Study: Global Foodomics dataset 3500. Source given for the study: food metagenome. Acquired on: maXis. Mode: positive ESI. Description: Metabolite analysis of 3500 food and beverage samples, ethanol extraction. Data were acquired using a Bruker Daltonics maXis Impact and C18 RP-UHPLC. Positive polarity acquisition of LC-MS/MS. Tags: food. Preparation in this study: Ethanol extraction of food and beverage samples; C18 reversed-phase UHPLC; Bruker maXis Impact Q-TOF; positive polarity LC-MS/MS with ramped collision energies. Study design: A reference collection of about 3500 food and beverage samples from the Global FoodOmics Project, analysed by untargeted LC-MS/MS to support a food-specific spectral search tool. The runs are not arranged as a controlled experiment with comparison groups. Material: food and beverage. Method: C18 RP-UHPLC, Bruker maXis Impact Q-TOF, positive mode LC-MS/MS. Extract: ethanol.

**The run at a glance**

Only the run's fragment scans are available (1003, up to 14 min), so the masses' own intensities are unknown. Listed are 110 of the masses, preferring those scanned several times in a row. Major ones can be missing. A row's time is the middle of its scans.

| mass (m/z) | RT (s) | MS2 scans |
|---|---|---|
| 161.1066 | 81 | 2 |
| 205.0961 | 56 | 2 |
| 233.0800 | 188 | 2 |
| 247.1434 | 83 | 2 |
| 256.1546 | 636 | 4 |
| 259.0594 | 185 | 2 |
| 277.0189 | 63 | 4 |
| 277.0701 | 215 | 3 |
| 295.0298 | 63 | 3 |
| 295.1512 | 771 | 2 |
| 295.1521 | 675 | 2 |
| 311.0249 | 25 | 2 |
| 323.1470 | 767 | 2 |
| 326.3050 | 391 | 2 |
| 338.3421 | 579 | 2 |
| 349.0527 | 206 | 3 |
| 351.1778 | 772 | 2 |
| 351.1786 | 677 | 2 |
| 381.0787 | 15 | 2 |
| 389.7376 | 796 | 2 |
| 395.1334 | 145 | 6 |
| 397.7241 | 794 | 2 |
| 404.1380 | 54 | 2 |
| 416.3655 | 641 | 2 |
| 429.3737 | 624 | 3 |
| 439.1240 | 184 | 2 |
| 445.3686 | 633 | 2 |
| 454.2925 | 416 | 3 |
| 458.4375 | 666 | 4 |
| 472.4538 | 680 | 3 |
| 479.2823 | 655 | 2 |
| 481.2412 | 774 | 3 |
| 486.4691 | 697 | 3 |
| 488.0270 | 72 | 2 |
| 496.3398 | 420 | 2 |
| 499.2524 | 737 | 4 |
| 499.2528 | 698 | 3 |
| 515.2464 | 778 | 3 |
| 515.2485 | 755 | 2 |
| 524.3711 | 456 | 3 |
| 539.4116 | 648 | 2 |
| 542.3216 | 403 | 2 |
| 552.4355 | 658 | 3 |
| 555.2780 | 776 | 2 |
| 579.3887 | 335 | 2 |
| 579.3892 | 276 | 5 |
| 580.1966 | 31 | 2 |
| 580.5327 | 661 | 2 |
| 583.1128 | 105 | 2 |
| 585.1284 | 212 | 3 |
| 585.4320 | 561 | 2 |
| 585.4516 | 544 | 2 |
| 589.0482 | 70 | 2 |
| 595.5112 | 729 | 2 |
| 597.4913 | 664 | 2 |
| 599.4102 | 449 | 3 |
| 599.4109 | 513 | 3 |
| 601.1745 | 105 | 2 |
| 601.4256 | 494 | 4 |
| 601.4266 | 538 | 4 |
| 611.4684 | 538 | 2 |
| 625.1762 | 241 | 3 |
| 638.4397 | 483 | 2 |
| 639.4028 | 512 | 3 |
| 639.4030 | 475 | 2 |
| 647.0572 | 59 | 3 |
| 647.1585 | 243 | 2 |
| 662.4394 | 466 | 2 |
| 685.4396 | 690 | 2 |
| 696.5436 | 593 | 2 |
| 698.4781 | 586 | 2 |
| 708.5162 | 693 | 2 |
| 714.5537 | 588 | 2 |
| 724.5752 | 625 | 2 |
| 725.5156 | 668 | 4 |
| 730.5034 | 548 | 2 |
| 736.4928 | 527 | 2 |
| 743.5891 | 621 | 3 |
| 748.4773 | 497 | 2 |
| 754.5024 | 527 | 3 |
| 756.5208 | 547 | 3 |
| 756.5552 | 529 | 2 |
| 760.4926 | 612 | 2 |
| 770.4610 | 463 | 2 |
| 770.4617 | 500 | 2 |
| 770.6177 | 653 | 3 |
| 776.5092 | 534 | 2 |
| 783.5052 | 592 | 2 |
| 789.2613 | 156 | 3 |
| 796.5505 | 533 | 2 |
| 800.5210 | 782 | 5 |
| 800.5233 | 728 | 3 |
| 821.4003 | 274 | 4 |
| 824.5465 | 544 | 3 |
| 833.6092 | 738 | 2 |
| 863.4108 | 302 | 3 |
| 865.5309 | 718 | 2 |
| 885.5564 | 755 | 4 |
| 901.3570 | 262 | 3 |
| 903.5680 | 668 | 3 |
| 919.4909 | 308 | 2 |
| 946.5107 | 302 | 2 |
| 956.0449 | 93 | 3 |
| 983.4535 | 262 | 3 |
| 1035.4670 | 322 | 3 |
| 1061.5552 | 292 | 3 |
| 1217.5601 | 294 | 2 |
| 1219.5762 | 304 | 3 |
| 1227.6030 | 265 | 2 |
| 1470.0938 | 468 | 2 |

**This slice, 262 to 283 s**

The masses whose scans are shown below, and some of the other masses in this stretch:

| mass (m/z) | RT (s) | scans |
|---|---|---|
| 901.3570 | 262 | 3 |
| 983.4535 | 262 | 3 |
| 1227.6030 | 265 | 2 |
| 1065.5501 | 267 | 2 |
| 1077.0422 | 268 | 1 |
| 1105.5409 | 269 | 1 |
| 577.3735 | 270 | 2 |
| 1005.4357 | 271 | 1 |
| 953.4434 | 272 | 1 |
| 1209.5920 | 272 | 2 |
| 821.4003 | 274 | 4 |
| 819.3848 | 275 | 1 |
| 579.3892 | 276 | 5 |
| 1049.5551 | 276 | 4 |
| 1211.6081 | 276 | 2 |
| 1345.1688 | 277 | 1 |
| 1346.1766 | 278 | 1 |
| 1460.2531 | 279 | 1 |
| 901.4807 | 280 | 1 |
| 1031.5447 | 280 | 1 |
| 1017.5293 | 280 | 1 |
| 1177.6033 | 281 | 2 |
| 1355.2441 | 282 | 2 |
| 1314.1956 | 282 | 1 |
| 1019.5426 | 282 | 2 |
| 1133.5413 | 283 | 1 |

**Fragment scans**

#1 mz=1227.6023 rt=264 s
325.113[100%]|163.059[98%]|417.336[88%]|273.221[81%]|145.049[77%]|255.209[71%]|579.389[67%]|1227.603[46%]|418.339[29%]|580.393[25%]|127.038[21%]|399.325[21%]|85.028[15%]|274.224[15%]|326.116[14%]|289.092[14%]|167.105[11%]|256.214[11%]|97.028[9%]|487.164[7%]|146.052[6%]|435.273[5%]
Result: [M+H-H2O]+ of C57H96O29; a weak lead is CC(CCC1(O)OC2CC3C4CCC5CC(OC6OC(CO)C(OC7OC(CO)C(O)C(OC8OC(CO)C(O)C(O)C8O)C7OC7OC(CO)C(O)C(O)C7O)C(O)C6O)CCC5(C)C4CCC3(C)C2C1C)COC1OC(CO)C(O)C(O)C1O or something close to it. Likely class: Steroids and steroid derivatives.
Annotated peaks: m/z 1227.603 C57H95O28+ (precursor) | m/z 435.273 C25H39O6+ | m/z 417.336 C27H45O3+ | m/z 399.325 C27H43O2+ | m/z 325.113 C12H21O10+ | m/z 289.092 C12H17O8+ | m/z 273.221 C19H29O+ | m/z 255.209 C19H27+ | m/z 167.105 C10H15O2+ | m/z 163.059 C6H11O5+ | m/z 145.049 C6H9O4+ | m/z 127.038 C6H7O3+ | m/z 97.028 C5H5O2+ | m/z 85.028 C4H5O2+

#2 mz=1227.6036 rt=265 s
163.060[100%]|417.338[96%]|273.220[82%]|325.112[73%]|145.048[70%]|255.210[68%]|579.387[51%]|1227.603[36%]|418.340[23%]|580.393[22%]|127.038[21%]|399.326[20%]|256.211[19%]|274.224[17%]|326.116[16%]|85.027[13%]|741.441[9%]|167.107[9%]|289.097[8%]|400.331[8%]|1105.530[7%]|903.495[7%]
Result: [M+H-H2O]+ of C57H96O29; a weak lead is CC(CCC1(O)OC2CC3C4CCC5CC(OC6OC(CO)C(OC7OC(CO)C(O)C(OC8OC(CO)C(O)C(O)C8O)C7OC7OC(CO)C(O)C(O)C7O)C(O)C6O)CCC5(C)C4CCC3(C)C2C1C)COC1OC(CO)C(O)C(O)C1O or something close to it. Likely class: Steroids and steroid derivatives.
Annotated peaks: m/z 1227.603 C57H95O28+ (precursor) | m/z 741.441 C39H65O13+ | m/z 417.338 C27H45O3+ | m/z 399.326 C27H43O2+ | m/z 325.112 C12H21O10+ | m/z 273.220 C19H29O+ | m/z 255.210 C19H27+ | m/z 167.107 C10H15O2+ | m/z 163.060 C6H11O5+ | m/z 145.048 C6H9O4+ | m/z 127.038 C6H7O3+ | m/z 85.027 C4H5O2+

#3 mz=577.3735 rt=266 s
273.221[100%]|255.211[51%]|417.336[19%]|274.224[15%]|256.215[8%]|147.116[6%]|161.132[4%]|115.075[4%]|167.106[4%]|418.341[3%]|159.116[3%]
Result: Ion formula C33H53O8+; adduct and structure open.
Annotated peaks: m/z 417.336 C27H45O3+ | m/z 273.221 C19H29O+ | m/z 255.211 C19H27+ | m/z 161.132 C12H17+ | m/z 147.116 C11H15+ | m/z 115.075 C6H11O2+

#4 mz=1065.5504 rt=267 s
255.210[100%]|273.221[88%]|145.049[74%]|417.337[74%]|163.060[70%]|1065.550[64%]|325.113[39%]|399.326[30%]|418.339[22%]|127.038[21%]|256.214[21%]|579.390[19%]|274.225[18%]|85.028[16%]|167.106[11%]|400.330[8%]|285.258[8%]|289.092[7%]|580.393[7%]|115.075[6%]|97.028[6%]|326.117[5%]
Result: Ion formula C51H85O23+; adduct and structure open. Likely class: Steroids and steroid derivatives.
Annotated peaks: m/z 1065.550 C51H85O23+ (precursor) | m/z 417.337 C27H45O3+ | m/z 399.326 C27H43O2+ | m/z 325.113 C12H21O10+ | m/z 289.092 C12H17O8+ | m/z 285.258 C21H33+ | m/z 273.221 C19H29O+ | m/z 255.210 C19H27+ | m/z 167.106 C10H15O2+ | m/z 163.060 C6H11O5+ | m/z 145.049 C6H9O4+ | m/z 127.038 C6H7O3+ | m/z 115.075 C6H11O2+ | m/z 97.028 C5H5O2+ | m/z 85.028 C4H5O2+

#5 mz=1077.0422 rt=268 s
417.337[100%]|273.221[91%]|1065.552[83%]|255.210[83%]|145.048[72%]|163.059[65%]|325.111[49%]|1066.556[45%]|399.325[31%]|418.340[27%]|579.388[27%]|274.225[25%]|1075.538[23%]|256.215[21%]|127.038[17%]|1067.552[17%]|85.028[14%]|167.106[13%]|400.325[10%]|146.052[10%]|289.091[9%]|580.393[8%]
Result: Ion formula probably C69H136NO6+. The selected precursor is its M+2 isotope peak.

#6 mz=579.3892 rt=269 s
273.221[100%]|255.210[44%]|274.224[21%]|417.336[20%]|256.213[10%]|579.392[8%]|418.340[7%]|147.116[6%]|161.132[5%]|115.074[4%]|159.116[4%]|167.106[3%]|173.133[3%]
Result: Likely Timosaponin a1, CC1CCC2(OC1)OC1CC3C4CCC5CC(OC6OC(CO)C(O)C(O)C6O)CCC5(C)C4CCC3(C)C1C2C or a close isomer (C33H54O8, [M+H]+).
Structure candidates, most likely first: 20% Timosaponin a1, CC1CCC2(OC1)OC1CC3C4CCC5CC(OC6OC(CO)C(O)C(O)C6O)CCC5(C)C4CCC3(C)C1C2C as [M+H]+ | 7% Asparagoside B, CC(CCC1(O)OC2CC3C4CCC5CC(O)CCC5(C)C4CCC3(C)C2C1C)COC1OC(CO)C(O)C(O)C1O as [M+H-H2O]+ | 73% not listed
Annotated peaks: m/z 579.392 C33H55O8+ (precursor) | m/z 417.336 C27H45O3+ | m/z 273.221 C19H29O+ | m/z 255.210 C19H27+ | m/z 161.132 C12H17+ | m/z 159.116 C12H15+ | m/z 147.116 C11H15+ | m/z 115.074 C6H11O2+

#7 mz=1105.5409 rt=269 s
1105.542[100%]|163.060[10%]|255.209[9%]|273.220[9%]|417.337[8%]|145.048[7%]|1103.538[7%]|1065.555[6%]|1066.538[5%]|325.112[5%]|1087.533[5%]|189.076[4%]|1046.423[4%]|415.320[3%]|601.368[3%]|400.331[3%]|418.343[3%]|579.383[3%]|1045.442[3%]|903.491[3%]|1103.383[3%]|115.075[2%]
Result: Ion formula probably C53H85O24+.
Structure candidates for C53H84O24 [M+H]+, most likely first: 6% Camellidin II, CC1(C)CCC2C(=O)CC3(C)C(=CCC4C5(C)CCC(OC6OC(C(=O)O)C(O)C(OC7OC(CO)C(O)C(O)C7OC7OC(CO)C(O)C(O)C7O)C6OC6OC(CO)C(O)C(O)C6O)C(C)(C)C5CCC43C)C2(O)C1 | 5% Camellioside a, CC1(C)CCC2(O)C(=O)CC3(C)C(=CCC4C5(C)CCC(OC6OC(C(=O)O)C(O)C(OC7OC(CO)C(O)C(O)C7OC7OC(CO)C(O)C(O)C7O)C6OC6OC(CO)C(O)C(O)C6O)C(C)(C)C5CCC43C)C2C1 | 5% Saponarioside L, CC1(C)CCC2(C(=O)OC3OC(COC4OC(CO)C(O)C(O)C4O)C(O)C(OC4OC(CO)C(O)C(O)C4O)C3O)CCC3(C)C(=CCC4C5(C)CCC(OC6OCC(O)C(O)C6O)C(C)(C(=O)O)C5CCC43C)C2C1 | 84% not listed
Annotated peaks: m/z 1105.542 C53H85O24+ (precursor) | m/z 1087.533 C53H83O23+ | m/z 417.337 C27H45O3+ | m/z 415.320 C27H43O3+ | m/z 325.112 C12H21O10+ | m/z 273.220 C19H29O+ | m/z 255.209 C19H27+ | m/z 189.076 C8H13O5+ | m/z 163.060 C6H11O5+ | m/z 145.048 C6H9O4+ | m/z 115.075 C6H11O2+

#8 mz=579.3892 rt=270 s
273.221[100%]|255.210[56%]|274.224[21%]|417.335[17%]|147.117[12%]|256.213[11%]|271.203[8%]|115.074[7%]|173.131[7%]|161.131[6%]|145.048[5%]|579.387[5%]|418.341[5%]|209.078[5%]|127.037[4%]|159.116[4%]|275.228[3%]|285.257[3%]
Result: [M+H]+ of C33H54O8; a weak lead is Timosaponin a1, CC1CCC2(OC1)OC1CC3C4CCC5CC(OC6OC(CO)C(O)C(O)C6O)CCC5(C)C4CCC3(C)C1C2C or something close to it.
Structure candidates, most likely first: 20% Timosaponin a1, CC1CCC2(OC1)OC1CC3C4CCC5CC(OC6OC(CO)C(O)C(O)C6O)CCC5(C)C4CCC3(C)C1C2C as [M+H]+ | 7% Asparagoside B, CC(CCC1(O)OC2CC3C4CCC5CC(O)CCC5(C)C4CCC3(C)C2C1C)COC1OC(CO)C(O)C(O)C1O as [M+H-H2O]+ | 73% not listed
Annotated peaks: m/z 579.387 C33H55O8+ (precursor) | m/z 417.335 C27H45O3+ | m/z 273.221 C19H29O+ | m/z 271.203 C19H27O+ | m/z 255.210 C19H27+ | m/z 209.078 C11H13O4+ | m/z 173.131 C13H17+ | m/z 161.131 C12H17+ | m/z 147.117 C11H15+ | m/z 145.048 C6H9O4+ | m/z 115.074 C6H11O2+

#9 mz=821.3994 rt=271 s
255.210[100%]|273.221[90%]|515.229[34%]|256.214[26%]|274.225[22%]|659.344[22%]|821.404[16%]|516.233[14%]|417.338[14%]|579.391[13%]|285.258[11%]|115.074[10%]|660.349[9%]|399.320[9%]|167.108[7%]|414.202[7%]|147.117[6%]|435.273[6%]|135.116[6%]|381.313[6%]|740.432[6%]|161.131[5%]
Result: Ion C39H65O16S+, likely [M+H]+ of C39H64O16S; structure open.
Annotated peaks: m/z 821.404 C39H65O16S+ (precursor) | m/z 659.344 C33H55O11S+ | m/z 381.313 C27H41O+ | m/z 273.221 C19H29O+ | m/z 255.210 C19H27+ | m/z 161.131 C12H17+ | m/z 147.117 C11H15+ | m/z 135.116 C10H15+ | m/z 115.074 C6H11O2+

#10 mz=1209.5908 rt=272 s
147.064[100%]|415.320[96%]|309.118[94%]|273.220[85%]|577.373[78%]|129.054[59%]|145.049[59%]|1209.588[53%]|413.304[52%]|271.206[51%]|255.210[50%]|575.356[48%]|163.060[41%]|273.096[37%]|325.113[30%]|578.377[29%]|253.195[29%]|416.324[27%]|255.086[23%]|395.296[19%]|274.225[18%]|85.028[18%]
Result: Ion formula C57H93O27+; adduct and structure open. Likely class: Steroids and steroid derivatives.
Structure candidates, most likely first: 8% CC1CCC2(OC1)OC1CC3C4CC=C5CC(OC6OC(CO)C(OC7OC(CO)C(O)C(OC8OC(COC9OC(CO)C(O)C(O)C9O)C(O)C(O)C8O)C7O)C(O)C6OC6OC(C)C(O)C(O)C6O)CCC5(C)C4CCC3(C)C1C2C as [M+H]+ | 7% CC1=C(CCC(C)COC2OC(CO)C(O)C(O)C2O)OC2CC3C4CC=C5CC(OC6OC(CO)C(OC7OC(CO)C(O)C(OC8OC(CO)C(O)C(O)C8O)C7O)C(O)C6OC6OC(C)C(O)C(O)C6O)CCC5(C)C4CCC3(C)C12 as [M+H]+ | 5% Trigoneoside XIIIa, CC(CCC1(O)OC2CC3C4CC=C5CC(OC6OC(CO)C(OC7OC(CO)C(O)C(OC8OC(CO)C(O)C(O)C8O)C7O)C(O)C6OC6OC(C)C(O)C(O)C6O)CCC5(C)C4CCC3(C)C2C1C)COC1OC(CO)C(O)C(O)C1O as [M+H-H2O]+ | 80% not listed
Annotated peaks: m/z 1209.588 C57H93O27+ (precursor) | m/z 415.320 C27H43O3+ | m/z 413.304 C27H41O3+ | m/z 325.113 C12H21O10+ | m/z 309.118 C12H21O9+ | m/z 273.220 C19H29O+ | m/z 273.096 C12H17O7+ | m/z 271.206 C19H27O+ | m/z 255.210 C19H27+ | m/z 255.086 C12H15O6+ | m/z 253.195 C19H25+ | m/z 163.060 C6H11O5+ | m/z 147.064 C6H11O4+ | m/z 145.049 C6H9O4+ | m/z 129.054 C6H9O3+ | m/z 85.028 C4H5O2+

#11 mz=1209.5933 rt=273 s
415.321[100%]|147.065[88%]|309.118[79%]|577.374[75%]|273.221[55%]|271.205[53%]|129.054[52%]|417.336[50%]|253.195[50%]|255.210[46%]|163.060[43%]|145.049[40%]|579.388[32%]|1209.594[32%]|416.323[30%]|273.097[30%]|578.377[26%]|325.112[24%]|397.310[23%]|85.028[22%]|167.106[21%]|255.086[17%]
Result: Ion formula C57H93O27+; adduct and structure open. Likely class: Steroids and steroid derivatives.
Structure candidates, most likely first: 8% CC1CCC2(OC1)OC1CC3C4CC=C5CC(OC6OC(CO)C(OC7OC(CO)C(O)C(OC8OC(COC9OC(CO)C(O)C(O)C9O)C(O)C(O)C8O)C7O)C(O)C6OC6OC(C)C(O)C(O)C6O)CCC5(C)C4CCC3(C)C1C2C as [M+H]+ | 7% CC1=C(CCC(C)COC2OC(CO)C(O)C(O)C2O)OC2CC3C4CC=C5CC(OC6OC(CO)C(OC7OC(CO)C(O)C(OC8OC(CO)C(O)C(O)C8O)C7O)C(O)C6OC6OC(C)C(O)C(O)C6O)CCC5(C)C4CCC3(C)C12 as [M+H]+ | 5% Trigoneoside XIIIa, CC(CCC1(O)OC2CC3C4CC=C5CC(OC6OC(CO)C(OC7OC(CO)C(O)C(OC8OC(CO)C(O)C(O)C8O)C7O)C(O)C6OC6OC(C)C(O)C(O)C6O)CCC5(C)C4CCC3(C)C2C1C)COC1OC(CO)C(O)C(O)C1O as [M+H-H2O]+ | 80% not listed
Annotated peaks: m/z 1209.594 C57H93O27+ (precursor) | m/z 417.336 C27H45O3+ | m/z 415.321 C27H43O3+ | m/z 397.310 C27H41O2+ | m/z 325.112 C12H21O10+ | m/z 309.118 C12H21O9+ | m/z 273.221 C19H29O+ | m/z 273.097 C12H17O7+ | m/z 271.205 C19H27O+ | m/z 255.210 C19H27+ | m/z 255.086 C12H15O6+ | m/z 253.195 C19H25+ | m/z 167.106 C10H15O2+ | m/z 163.060 C6H11O5+ | m/z 147.065 C6H11O4+ | m/z 145.049 C6H9O4+ | m/z 129.054 C6H9O3+ | m/z 85.028 C4H5O2+

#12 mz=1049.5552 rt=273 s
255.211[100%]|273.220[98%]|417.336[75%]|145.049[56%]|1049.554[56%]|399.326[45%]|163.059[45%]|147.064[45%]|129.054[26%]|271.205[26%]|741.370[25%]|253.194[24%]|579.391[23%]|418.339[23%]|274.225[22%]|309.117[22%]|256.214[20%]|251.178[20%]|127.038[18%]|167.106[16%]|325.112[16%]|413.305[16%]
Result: Ion formula C51H85O22+; adduct and structure open. Likely class: Steroids and steroid derivatives.
Annotated peaks: m/z 1049.554 C51H85O22+ (precursor) | m/z 579.391 C33H55O8+ | m/z 417.336 C27H45O3+ | m/z 413.305 C27H41O3+ | m/z 399.326 C27H43O2+ | m/z 325.112 C12H21O10+ | m/z 309.117 C12H21O9+ | m/z 273.220 C19H29O+ | m/z 271.205 C19H27O+ | m/z 255.211 C19H27+ | m/z 253.194 C19H25+ | m/z 251.178 C19H23+ | m/z 167.106 C10H15O2+ | m/z 163.059 C6H11O5+ | m/z 147.064 C6H11O4+ | m/z 145.049 C6H9O4+ | m/z 129.054 C6H9O3+ | m/z 127.038 C6H7O3+

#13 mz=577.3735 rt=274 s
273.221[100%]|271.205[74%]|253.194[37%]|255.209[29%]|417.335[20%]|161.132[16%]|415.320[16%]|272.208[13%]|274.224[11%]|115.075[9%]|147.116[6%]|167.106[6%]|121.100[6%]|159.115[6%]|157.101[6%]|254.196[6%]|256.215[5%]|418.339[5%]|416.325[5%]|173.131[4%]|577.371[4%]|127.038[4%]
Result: Ion formula C33H53O8+; adduct and structure open.
Annotated peaks: m/z 577.371 C33H53O8+ (precursor) | m/z 417.335 C27H45O3+ | m/z 415.320 C27H43O3+ | m/z 273.221 C19H29O+ | m/z 271.205 C19H27O+ | m/z 255.209 C19H27+ | m/z 253.194 C19H25+ | m/z 173.131 C13H17+ | m/z 167.106 C10H15O2+ | m/z 161.132 C12H17+ | m/z 159.115 C12H15+ | m/z 157.101 C12H13+ | m/z 147.116 C11H15+ | m/z 121.100 C9H13+ | m/z 115.075 C6H11O2+

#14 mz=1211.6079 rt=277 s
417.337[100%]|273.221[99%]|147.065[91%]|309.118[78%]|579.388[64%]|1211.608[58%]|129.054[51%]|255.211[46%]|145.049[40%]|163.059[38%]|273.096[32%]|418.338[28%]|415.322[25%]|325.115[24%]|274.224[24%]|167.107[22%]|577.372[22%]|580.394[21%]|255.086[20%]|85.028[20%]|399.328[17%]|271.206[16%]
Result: [M+H]+ of C57H94O27; a weak lead is Melongoside L, CC1CCC2(OC1)OC1CC3C4CCC5CC(OC6OC(CO)C(O)C(OC7OC(C)C(OC8OC(CO)C(O)C(O)C8O)C(O)C7O)C6OC6OC(CO)C(OC7OC(CO)C(O)C(O)C7O)C(O)C6O)CCC5(C)C4CCC3(C)C1C2C or something close to it. Likely class: Steroids and steroid derivatives.
Annotated peaks: m/z 1211.608 C57H95O27+ (precursor) | m/z 417.337 C27H45O3+ | m/z 415.322 C27H43O3+ | m/z 399.328 C27H43O2+ | m/z 325.115 C12H21O10+ | m/z 309.118 C12H21O9+ | m/z 273.221 C19H29O+ | m/z 273.096 C12H17O7+ | m/z 271.206 C19H27O+ | m/z 255.211 C19H27+ | m/z 255.086 C12H15O6+ | m/z 167.107 C10H15O2+ | m/z 163.059 C6H11O5+ | m/z 147.065 C6H11O4+ | m/z 145.049 C6H9O4+ | m/z 129.054 C6H9O3+ | m/z 85.028 C4H5O2+

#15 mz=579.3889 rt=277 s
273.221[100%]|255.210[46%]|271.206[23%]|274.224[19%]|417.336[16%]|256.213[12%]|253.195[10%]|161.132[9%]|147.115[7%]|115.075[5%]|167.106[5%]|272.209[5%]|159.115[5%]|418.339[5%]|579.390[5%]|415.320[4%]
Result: [M+H]+ of C33H54O8; a weak lead is Timosaponin a1, CC1CCC2(OC1)OC1CC3C4CCC5CC(OC6OC(CO)C(O)C(O)C6O)CCC5(C)C4CCC3(C)C1C2C or something close to it.
Structure candidates, most likely first: 20% Timosaponin a1, CC1CCC2(OC1)OC1CC3C4CCC5CC(OC6OC(CO)C(O)C(O)C6O)CCC5(C)C4CCC3(C)C1C2C as [M+H]+ | 7% Asparagoside B, CC(CCC1(O)OC2CC3C4CCC5CC(O)CCC5(C)C4CCC3(C)C2C1C)COC1OC(CO)C(O)C(O)C1O as [M+H-H2O]+ | 73% not listed
Annotated peaks: m/z 579.390 C33H55O8+ (precursor) | m/z 417.336 C27H45O3+ | m/z 415.320 C27H43O3+ | m/z 273.221 C19H29O+ | m/z 271.206 C19H27O+ | m/z 255.210 C19H27+ | m/z 253.195 C19H25+ | m/z 167.106 C10H15O2+ | m/z 161.132 C12H17+ | m/z 159.115 C12H15+ | m/z 147.115 C11H15+ | m/z 115.075 C6H11O2+

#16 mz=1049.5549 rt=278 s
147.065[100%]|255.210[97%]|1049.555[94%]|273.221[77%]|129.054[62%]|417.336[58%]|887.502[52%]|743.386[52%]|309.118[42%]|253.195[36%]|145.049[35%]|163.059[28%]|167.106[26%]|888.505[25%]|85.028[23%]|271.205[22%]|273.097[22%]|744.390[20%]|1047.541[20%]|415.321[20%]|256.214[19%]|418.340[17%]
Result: Ion formula C51H85O22+; adduct and structure open. Likely class: Steroids and steroid derivatives.
Annotated peaks: m/z 1049.555 C51H85O22+ (precursor) | m/z 417.336 C27H45O3+ | m/z 415.321 C27H43O3+ | m/z 309.118 C12H21O9+ | m/z 273.221 C19H29O+ | m/z 273.097 C12H17O7+ | m/z 271.205 C19H27O+ | m/z 255.210 C19H27+ | m/z 253.195 C19H25+ | m/z 167.106 C10H15O2+ | m/z 163.059 C6H11O5+ | m/z 147.065 C6H11O4+ | m/z 145.049 C6H9O4+ | m/z 129.054 C6H9O3+ | m/z 85.028 C4H5O2+

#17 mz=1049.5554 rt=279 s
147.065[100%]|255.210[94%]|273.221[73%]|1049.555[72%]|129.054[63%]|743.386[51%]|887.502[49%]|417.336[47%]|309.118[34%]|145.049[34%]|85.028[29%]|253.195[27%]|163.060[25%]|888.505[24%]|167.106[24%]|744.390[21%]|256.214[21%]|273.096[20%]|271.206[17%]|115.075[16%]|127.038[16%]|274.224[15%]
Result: Ion formula C51H85O22+; adduct and structure open. Likely class: Steroids and steroid derivatives.
Annotated peaks: m/z 1049.555 C51H85O22+ (precursor) | m/z 417.336 C27H45O3+ | m/z 309.118 C12H21O9+ | m/z 273.221 C19H29O+ | m/z 273.096 C12H17O7+ | m/z 271.206 C19H27O+ | m/z 255.210 C19H27+ | m/z 253.195 C19H25+ | m/z 167.106 C10H15O2+ | m/z 163.060 C6H11O5+ | m/z 147.065 C6H11O4+ | m/z 145.049 C6H9O4+ | m/z 129.054 C6H9O3+ | m/z 127.038 C6H7O3+ | m/z 115.075 C6H11O2+ | m/z 85.028 C4H5O2+

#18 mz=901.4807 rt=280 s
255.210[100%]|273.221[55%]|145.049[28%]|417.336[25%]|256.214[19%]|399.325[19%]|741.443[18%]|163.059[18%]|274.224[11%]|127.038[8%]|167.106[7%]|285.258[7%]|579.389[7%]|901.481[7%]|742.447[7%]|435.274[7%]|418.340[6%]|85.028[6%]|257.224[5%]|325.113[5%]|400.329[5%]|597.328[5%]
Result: Ion formula C45H73O18+; adduct and structure open. Likely class: Steroids and steroid derivatives.
Structure candidates, most likely first: 8% C=C(CCC1=C(C)C2C(CC3C4CCC5CC(OC6OC(CO)C(O)C(O)C6OC6OC(CO)C(O)C(O)C6O)CCC5(C)C4CCC32C)O1)COC1OC(CO)C(O)C(O)C1O as [M+H]+ | 4% C=C(CCC1(O)OC2CC3C4CCC5CC(OC6OC(CO)C(OC7OC(CO)C(O)C(O)C7O)C(O)C6O)CCC5(C)C4CCC3(C)C2C1C)COC1OC(CO)C(O)C(O)C1O as [M+H-H2O]+ | 88% not listed
Annotated peaks: m/z 901.481 C45H73O18+ (precursor) | m/z 741.443 C39H65O13+ | m/z 597.328 C31H49O11+ | m/z 579.389 C33H55O8+ | m/z 435.274 C25H39O6+ | m/z 417.336 C27H45O3+ | m/z 399.325 C27H43O2+ | m/z 325.113 C12H21O10+ | m/z 285.258 C21H33+ | m/z 273.221 C19H29O+ | m/z 257.224 C19H29+ | m/z 255.210 C19H27+ | m/z 167.106 C10H15O2+ | m/z 163.059 C6H11O5+ | m/z 145.049 C6H9O4+ | m/z 127.038 C6H7O3+ | m/z 85.028 C4H5O2+

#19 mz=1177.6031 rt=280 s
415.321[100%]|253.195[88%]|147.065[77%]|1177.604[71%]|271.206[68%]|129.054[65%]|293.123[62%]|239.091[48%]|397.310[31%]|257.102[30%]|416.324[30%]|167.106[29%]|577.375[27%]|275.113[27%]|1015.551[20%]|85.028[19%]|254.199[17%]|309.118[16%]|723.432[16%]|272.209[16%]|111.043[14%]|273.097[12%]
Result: Ion formula C57H93O25+; adduct and structure open. Likely class: Steroids and steroid derivatives.
Annotated peaks: m/z 1177.604 C57H93O25+ (precursor) | m/z 415.321 C27H43O3+ | m/z 397.310 C27H41O2+ | m/z 309.118 C12H21O9+ | m/z 293.123 C12H21O8+ | m/z 275.113 C12H19O7+ | m/z 273.097 C12H17O7+ | m/z 271.206 C19H27O+ | m/z 257.102 C12H17O6+ | m/z 253.195 C19H25+ | m/z 239.091 C12H15O5+ | m/z 167.106 C10H15O2+ | m/z 147.065 C6H11O4+ | m/z 129.054 C6H9O3+ | m/z 111.043 C6H7O2+ | m/z 85.028 C4H5O2+

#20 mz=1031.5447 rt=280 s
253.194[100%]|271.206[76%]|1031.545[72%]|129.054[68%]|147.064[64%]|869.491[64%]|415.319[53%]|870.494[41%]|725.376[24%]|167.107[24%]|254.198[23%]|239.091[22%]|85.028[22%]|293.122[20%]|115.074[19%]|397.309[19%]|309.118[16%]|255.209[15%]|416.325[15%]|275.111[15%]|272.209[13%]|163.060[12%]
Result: Ion formula C51H83O21+; adduct and structure open. Likely class: Steroids and steroid derivatives.
Annotated peaks: m/z 1031.545 C51H83O21+ (precursor) | m/z 415.319 C27H43O3+ | m/z 397.309 C27H41O2+ | m/z 309.118 C12H21O9+ | m/z 293.122 C12H21O8+ | m/z 275.111 C12H19O7+ | m/z 271.206 C19H27O+ | m/z 255.209 C19H27+ | m/z 253.194 C19H25+ | m/z 239.091 C12H15O5+ | m/z 167.107 C10H15O2+ | m/z 163.060 C6H11O5+ | m/z 147.064 C6H11O4+ | m/z 129.054 C6H9O3+ | m/z 115.074 C6H11O2+ | m/z 85.028 C4H5O2+

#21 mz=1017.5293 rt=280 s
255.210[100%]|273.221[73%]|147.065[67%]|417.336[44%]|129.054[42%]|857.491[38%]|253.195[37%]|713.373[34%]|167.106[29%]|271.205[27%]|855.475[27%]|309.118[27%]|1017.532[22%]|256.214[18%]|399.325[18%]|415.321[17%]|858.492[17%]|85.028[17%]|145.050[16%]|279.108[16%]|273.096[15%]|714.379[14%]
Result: Ion formula probably C50H81O21+. Likely class: Steroids and steroid derivatives.
Structure candidates, most likely first: 22% Parisaponin I, CC(CCC1(O)OC2CC3C4CC=C5CC(OC6OC(CO)C(OC7OC(CO)C(O)C7O)C(O)C6OC6OC(C)C(O)C(O)C6O)CCC5(C)C4CCC3(C)C2C1C)COC1OC(CO)C(O)C(O)C1O as [M+H-H2O]+ | 5% CC1CCC2(OC1)OC1CC3C4CC=C5CC(OC6OC(CO)C(O)C(O)C6OC6OC(C)C(OC7OC(CO)C(O)C7O)C(OC7OC(CO)C(O)C(O)C7O)C6O)CCC5(C)C4CCC3(C)C1C2C as [M+H]+ | 4% Parisyunnanoside B, CC1=C(CCC(C)COC2OC(CO)C(O)C(O)C2O)OC2CC3C4CC=C5CC(OC6OC(CO)C(OC7OC(CO)C(O)C7O)C(O)C6OC6OC(C)C(O)C(O)C6O)CCC5(C)C4CCC3(C)C12 as [M+H]+ | 3% CC(CCC1(O)OC2CC3C4CC=C5CC(OC6OC(CO)C(OC7OC(CO)C(O)C7O)C(OC7OC(C)C(O)C(O)C7O)C6O)CCC5(C)C4CCC3(C)C2C1C)COC1OC(CO)C(O)C(O)C1O as [M+H-H2O]+ | 3% CC1CCC2(OC1)OC1CC3C4CC=C5CC(OC6OCC(OC7OC(CO)C(OC8OC(CO)C(O)C(O)C8O)C(O)C7O)C(O)C6OC6OC(C)C(O)C(O)C6O)CCC5(C)C4CCC3(C)C1C2C as [M+H]+ | 63% not listed
Annotated peaks: m/z 1017.532 C50H81O21+ (precursor) | m/z 417.336 C27H45O3+ | m/z 415.321 C27H43O3+ | m/z 399.325 C27H43O2+ | m/z 309.118 C12H21O9+ | m/z 279.108 C11H19O8+ | m/z 273.221 C19H29O+ | m/z 273.096 C12H17O7+ | m/z 271.205 C19H27O+ | m/z 255.210 C19H27+ | m/z 253.195 C19H25+ | m/z 167.106 C10H15O2+ | m/z 147.065 C6H11O4+ | m/z 145.050 C6H9O4+ | m/z 129.054 C6H9O3+ | m/z 85.028 C4H5O2+

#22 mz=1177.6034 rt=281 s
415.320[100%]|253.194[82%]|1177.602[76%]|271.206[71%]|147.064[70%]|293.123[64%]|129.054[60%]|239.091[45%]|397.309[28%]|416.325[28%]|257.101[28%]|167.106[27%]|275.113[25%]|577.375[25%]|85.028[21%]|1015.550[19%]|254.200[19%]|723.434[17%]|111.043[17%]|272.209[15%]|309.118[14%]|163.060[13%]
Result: Ion formula C57H93O25+; adduct and structure open. Likely class: Steroids and steroid derivatives.
Annotated peaks: m/z 1177.602 C57H93O25+ (precursor) | m/z 415.320 C27H43O3+ | m/z 397.309 C27H41O2+ | m/z 309.118 C12H21O9+ | m/z 293.123 C12H21O8+ | m/z 275.113 C12H19O7+ | m/z 271.206 C19H27O+ | m/z 257.101 C12H17O6+ | m/z 253.194 C19H25+ | m/z 239.091 C12H15O5+ | m/z 167.106 C10H15O2+ | m/z 163.060 C6H11O5+ | m/z 147.064 C6H11O4+ | m/z 129.054 C6H9O3+ | m/z 111.043 C6H7O2+ | m/z 85.028 C4H5O2+

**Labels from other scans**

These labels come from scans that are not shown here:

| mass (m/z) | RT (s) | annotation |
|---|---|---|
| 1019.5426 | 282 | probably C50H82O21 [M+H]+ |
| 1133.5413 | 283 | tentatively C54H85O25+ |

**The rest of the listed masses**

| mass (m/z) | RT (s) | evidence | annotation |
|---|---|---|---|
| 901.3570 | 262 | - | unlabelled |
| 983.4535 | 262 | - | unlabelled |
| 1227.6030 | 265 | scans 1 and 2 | tentatively CC(CCC1(O)OC2CC3C4CCC5CC(OC6OC(CO)C(OC7OC(CO)C(O)C(OC8OC(CO)C(O)C(O)C8O)C7OC7OC(CO)C(O)C(O)C7O)C(O)C6O)CCC5(C)C4CCC3(C)C2C1C)COC1OC(CO)C(O)C(O)C1O or an isomer, C57H96O29 [M+H-H2O]+ |
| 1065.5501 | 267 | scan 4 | C51H85O23+ |
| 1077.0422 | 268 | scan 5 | perhaps an isotope peak of C69H136NO6+ |
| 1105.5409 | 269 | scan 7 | tentatively C53H85O24+ |
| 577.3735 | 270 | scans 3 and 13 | C33H53O8+ |
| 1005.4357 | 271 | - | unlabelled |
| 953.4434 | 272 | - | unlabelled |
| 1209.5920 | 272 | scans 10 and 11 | C57H93O27+ |
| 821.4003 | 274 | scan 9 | probably C39H64O16S [M+H]+ |
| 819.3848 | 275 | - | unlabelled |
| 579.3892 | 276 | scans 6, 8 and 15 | likely Timosaponin a1 or an isomer, C33H54O8 [M+H]+ |
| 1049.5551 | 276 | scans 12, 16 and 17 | C51H85O22+ |
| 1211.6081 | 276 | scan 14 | tentatively Melongoside L or an isomer, C57H94O27 [M+H]+ |
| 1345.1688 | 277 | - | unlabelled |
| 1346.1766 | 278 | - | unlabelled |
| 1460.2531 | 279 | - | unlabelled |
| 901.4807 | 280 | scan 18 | C45H73O18+ |
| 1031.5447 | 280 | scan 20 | C51H83O21+ |
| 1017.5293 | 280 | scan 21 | tentatively C50H81O21+ |
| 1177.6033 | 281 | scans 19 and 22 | C57H93O25+ |
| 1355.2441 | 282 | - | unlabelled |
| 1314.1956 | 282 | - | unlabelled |